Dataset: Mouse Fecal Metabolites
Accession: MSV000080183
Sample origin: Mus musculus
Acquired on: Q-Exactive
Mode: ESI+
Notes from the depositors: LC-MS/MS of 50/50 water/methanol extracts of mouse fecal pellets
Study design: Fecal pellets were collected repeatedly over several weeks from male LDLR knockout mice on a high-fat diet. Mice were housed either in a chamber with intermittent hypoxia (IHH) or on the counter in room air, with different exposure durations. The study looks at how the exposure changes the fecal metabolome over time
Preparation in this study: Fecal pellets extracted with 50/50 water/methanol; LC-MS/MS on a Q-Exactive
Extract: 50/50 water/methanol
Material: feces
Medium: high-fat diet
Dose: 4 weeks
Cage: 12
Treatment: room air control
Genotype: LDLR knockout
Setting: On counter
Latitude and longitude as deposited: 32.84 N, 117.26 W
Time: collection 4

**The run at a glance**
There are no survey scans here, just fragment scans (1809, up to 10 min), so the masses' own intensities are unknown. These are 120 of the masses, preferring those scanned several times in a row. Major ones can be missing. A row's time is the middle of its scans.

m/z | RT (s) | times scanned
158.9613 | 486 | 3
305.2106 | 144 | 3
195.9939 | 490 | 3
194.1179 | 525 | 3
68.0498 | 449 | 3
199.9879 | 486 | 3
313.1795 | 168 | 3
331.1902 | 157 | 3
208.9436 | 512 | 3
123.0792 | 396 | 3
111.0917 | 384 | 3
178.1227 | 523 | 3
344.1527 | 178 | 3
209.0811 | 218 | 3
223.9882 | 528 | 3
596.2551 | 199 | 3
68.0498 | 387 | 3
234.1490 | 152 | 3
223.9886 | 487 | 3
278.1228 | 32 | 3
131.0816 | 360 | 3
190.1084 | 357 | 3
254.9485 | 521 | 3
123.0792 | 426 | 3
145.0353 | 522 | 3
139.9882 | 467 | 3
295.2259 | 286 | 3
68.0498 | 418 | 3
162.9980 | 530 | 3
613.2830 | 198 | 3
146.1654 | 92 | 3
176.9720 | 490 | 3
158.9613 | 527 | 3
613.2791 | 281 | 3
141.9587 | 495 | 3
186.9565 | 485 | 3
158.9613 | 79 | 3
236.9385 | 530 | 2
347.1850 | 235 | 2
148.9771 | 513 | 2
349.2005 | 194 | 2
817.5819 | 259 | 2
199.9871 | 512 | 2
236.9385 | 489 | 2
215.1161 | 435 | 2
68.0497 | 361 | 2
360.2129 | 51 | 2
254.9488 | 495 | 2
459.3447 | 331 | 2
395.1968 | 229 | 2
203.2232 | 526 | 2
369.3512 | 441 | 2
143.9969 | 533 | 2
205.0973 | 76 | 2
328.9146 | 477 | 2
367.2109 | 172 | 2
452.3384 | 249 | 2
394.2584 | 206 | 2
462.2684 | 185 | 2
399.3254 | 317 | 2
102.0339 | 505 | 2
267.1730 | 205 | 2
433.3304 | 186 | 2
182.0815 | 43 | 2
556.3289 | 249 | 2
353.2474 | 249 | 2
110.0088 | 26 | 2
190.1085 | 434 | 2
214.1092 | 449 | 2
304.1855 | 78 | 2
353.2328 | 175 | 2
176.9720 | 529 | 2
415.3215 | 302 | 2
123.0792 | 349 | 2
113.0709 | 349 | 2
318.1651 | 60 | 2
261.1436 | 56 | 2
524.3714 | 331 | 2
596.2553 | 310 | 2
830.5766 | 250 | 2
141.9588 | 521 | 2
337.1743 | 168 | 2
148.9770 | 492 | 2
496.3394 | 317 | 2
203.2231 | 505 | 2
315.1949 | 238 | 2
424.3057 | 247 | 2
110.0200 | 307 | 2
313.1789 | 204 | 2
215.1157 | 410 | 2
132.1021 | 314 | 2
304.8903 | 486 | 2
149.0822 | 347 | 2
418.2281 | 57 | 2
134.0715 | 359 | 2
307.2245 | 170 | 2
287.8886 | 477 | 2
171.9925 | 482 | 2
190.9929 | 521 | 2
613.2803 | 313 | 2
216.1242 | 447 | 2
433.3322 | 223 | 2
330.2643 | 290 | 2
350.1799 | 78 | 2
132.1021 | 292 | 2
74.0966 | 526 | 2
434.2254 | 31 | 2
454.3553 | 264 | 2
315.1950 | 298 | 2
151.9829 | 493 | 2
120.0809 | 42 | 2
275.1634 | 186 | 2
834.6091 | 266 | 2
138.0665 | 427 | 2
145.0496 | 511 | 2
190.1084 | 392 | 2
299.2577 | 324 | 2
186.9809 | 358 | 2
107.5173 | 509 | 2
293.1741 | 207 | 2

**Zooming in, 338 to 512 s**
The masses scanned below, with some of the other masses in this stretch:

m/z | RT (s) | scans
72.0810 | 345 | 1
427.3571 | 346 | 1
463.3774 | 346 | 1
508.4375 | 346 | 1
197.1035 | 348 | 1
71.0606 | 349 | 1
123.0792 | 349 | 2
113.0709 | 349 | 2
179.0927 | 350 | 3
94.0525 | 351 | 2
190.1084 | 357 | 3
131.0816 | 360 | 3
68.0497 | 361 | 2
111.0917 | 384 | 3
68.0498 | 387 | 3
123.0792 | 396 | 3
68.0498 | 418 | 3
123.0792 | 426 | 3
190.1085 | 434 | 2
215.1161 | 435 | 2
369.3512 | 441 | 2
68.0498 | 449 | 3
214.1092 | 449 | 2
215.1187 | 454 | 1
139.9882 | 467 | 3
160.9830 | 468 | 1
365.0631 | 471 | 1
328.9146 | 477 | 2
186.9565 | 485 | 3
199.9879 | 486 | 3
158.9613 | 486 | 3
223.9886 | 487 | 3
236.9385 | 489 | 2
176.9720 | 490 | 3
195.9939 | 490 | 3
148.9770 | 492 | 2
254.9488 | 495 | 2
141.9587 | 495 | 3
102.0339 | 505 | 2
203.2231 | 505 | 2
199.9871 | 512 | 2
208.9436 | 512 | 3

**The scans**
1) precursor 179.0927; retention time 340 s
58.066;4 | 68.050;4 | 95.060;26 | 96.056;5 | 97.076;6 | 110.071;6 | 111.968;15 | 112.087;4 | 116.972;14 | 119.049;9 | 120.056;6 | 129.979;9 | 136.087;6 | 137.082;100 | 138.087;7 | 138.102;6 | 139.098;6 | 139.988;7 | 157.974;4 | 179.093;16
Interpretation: Neutral losses: C2H2O to 137.082. C8H11N4O+; most likely C8H10N4O as [M+H]+. No structure assigned.

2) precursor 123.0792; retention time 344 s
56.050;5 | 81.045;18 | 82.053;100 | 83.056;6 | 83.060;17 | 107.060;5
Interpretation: By mass alone: 107.060 C6H7N2+, 83.060 C4H7N2+, 81.045 C4H5N2+. Formula: undetermined. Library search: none.

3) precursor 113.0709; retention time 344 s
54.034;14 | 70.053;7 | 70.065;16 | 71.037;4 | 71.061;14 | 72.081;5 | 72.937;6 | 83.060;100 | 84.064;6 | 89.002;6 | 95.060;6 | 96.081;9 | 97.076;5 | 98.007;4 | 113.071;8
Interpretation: Neutral losses: CH2O to 83.060, C2H2O to 71.061, HNCO to 70.065. C5H9N2O+; most likely C5H8N2O as [M+H]+. No structure assigned.

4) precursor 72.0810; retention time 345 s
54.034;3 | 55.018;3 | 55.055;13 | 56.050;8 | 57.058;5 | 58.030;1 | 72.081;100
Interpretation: Neutral losses: NH3 to 55.055. C4H10N+; most likely C4H9N as [M+H]+. No structure assigned.
Ranked candidates for C4H9N [M+H]+: Pyrrolidine, C1CCNC1 (26%); 3-Buten-1-amine, C=CCCN (8%); cyclopropyl(methanidyl)azanium, [CH2-][NH2+]C1CC1 (3%); not listed (63%)

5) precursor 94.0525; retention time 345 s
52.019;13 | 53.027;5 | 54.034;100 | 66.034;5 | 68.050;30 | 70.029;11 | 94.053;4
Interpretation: By mass alone: 66.034 C4H4N+, 54.034 C3H4N+, 52.019 C3H2N+. Formula: undetermined. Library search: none.

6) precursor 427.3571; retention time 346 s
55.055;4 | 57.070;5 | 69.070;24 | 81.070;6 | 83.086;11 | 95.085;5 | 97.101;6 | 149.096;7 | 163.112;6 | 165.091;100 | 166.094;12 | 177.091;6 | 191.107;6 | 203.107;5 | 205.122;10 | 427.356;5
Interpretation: C29H47O2+; most likely C29H46O2 as [M+H]+. No structure assigned. Likely class: Prenol lipids.
Ranked candidates for C29H46O2 [M+H]+: CC(C)=CCCC(C)=CCCC(C)CCCC1(C)CCc2c(C)c(O)c(C)c(C)c2O1 (49%); not listed (51%)

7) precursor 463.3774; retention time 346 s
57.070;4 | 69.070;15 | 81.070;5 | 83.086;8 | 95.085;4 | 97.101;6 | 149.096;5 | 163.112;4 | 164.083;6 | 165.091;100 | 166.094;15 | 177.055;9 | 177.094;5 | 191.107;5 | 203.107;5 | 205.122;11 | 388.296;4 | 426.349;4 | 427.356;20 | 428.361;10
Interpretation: Neutral losses: 2 H2O to 427.356. Tentatively Cc1c(C)c2c(c(C)c1O)CCC(C)(CCCC(C)CCCC(C)(O)CCCC(C)(C)O)O2 or a related isomer (C29H50O4, [M+H]+). Likely class: Prenol lipids.
Ranked candidates for C29H50O4 [M+H]+: Cc1c(C)c2c(c(C)c1O)CCC(C)(CCCC(C)CCCC(C)(O)CCCC(C)(C)O)O2 (15%); Cc1c(C)c2c(c(C)c1O)CCC(C)(CCCC(C)CC(O)CC(C)CCCC(C)(C)O)O2 (5%); not listed (80%)

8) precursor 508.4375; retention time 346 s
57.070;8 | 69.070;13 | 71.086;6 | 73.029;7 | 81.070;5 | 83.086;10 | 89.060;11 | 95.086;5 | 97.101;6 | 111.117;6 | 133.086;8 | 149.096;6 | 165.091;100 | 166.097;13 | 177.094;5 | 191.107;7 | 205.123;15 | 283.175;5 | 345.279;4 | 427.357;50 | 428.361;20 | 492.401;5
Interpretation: C31H58NO4+; most likely C31H54O4 as [M+NH4]+. No structure assigned. Likely class: Prenol lipids.

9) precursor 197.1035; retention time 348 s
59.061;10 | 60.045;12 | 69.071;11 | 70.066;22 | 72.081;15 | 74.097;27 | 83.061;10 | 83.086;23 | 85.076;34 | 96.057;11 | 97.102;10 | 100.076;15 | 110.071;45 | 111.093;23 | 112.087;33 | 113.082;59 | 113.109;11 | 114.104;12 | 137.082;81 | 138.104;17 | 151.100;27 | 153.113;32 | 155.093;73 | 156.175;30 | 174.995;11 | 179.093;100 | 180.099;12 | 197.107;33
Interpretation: Neutral losses: H2O to 179.093, C2H2O to 155.093, CO2 to 153.113, C2H4O2 to 137.082. C8H13N4O2+; most likely C8H12N4O2 as [M+H]+. No structure assigned.

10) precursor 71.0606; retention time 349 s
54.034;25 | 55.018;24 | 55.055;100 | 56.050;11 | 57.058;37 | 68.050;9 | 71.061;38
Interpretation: Neutral losses: NH3 to 54.034. C3H7N2+; most likely C3H6N2 as [M+H]+. No structure assigned.

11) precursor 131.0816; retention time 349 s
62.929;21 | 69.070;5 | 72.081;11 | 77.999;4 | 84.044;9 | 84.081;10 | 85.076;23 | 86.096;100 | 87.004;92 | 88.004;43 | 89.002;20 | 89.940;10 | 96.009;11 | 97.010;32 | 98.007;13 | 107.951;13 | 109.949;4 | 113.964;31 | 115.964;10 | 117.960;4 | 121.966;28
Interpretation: Neutral losses: CH2O2 to 85.076. The ion is C5H11N2O2+. A better scan would help confirm this. Much of the strong signal is not assigned to this ion.

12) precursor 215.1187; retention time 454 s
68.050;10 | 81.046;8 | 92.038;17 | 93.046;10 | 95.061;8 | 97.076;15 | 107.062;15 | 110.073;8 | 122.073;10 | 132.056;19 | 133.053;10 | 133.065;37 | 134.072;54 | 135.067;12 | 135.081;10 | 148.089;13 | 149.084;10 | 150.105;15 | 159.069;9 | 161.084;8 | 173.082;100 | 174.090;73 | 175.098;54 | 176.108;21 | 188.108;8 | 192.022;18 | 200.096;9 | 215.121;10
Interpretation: By mass alone: 97.076 C5H9N2+, 95.061 C5H7N2+, 81.046 C4H5N2+, 68.050 C4H6N+. Formula candidates: C13H15N2O+, score 0.64. The first would be C13H14N2O as [M+H]+. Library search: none.

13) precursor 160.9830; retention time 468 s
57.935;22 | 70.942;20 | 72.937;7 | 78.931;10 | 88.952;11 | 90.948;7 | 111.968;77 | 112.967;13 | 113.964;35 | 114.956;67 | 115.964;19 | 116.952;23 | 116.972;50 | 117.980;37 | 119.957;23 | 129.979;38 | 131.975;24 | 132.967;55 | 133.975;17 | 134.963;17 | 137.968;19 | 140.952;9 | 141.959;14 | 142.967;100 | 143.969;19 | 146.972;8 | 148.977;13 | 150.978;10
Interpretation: Reads as inorganic or metal-containing ion.

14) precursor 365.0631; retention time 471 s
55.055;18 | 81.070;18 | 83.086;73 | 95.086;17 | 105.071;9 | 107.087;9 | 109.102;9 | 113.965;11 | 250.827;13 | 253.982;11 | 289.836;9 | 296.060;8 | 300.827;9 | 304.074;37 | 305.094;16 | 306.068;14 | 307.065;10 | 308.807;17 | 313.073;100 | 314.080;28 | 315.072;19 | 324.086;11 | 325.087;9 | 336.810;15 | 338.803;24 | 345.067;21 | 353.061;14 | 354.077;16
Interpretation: By mass alone: 107.087 C8H11+, 95.086 C7H11+, 83.086 C6H11+, 81.070 C6H9+, 55.055 C4H7+. Formula: undetermined. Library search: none.

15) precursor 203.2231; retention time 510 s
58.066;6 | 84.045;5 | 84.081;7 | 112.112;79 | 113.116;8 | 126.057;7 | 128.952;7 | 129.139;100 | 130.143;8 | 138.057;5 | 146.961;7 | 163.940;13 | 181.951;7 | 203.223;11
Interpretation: [M+H]+ of C10H26N4, probably Spermine, NCCCNCCCCNCCCN. Likely class: Organonitrogen compounds.
Ranked candidates for C10H26N4 [M+H]+: Spermine, NCCCNCCCCNCCCN (89%); not listed (11%)

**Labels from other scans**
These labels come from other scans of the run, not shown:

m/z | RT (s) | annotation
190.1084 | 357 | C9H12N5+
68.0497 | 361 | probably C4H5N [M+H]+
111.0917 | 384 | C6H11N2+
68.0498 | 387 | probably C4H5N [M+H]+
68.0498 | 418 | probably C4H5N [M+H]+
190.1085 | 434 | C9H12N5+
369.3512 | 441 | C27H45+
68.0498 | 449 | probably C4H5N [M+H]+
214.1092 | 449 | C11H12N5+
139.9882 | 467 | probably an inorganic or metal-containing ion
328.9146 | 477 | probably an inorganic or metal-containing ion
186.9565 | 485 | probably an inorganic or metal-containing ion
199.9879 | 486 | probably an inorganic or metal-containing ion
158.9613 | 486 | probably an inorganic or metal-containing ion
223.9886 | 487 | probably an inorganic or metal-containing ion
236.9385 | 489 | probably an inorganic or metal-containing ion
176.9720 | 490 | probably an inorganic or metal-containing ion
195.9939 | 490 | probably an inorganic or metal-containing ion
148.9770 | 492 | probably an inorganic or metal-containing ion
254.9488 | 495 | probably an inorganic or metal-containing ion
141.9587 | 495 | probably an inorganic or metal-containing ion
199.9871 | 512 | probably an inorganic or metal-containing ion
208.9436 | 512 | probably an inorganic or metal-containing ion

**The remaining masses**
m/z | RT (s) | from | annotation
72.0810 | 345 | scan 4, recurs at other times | probably C4H9N [M+H]+ (perhaps background, or a peak's tail)
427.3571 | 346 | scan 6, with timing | probably [M+H-2H2O]+ of the molecule that gives 463.3774 (C29H50O4)
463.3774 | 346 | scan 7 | tentatively Cc1c(C)c2c(c(C)c1O)CCC(C)(CCCC(C)CCCC(C)(O)CCCC(C)(C)O)O2 or an isomer, C29H50O4 [M+H]+
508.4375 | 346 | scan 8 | probably C31H54O4 [M+NH4]+
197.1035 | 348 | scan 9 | probably C8H12N4O2 [M+H]+
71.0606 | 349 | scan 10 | probably C3H6N2 [M+H]+
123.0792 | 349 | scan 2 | no label
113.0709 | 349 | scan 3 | probably C5H8N2O [M+H]+
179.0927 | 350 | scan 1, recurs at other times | probably C8H10N4O [M+H]+ (perhaps background, or a peak's tail)
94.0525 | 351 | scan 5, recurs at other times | no label (perhaps background, or a peak's tail)
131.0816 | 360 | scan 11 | probably C5H11N2O2+ (the spectrum may be mixed)
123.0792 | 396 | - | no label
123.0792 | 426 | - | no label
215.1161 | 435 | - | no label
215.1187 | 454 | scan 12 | no label
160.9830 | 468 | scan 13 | probably an inorganic or metal-containing ion
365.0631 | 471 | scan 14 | no label
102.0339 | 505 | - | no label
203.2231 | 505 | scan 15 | likely Spermine, C10H26N4 [M+H]+

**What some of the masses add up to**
- At 346 s, 2 masses probably come from one molecule, tentatively Cc1c(C)c2c(c(C)c1O)CCC(C)(CCCC(C)CCCC(C)(O)CCCC(C)(C)O)O2 or an isomer (C29H50O4): 463.3774 [M+H]+ and 427.3571 [M+H-2H2O]+.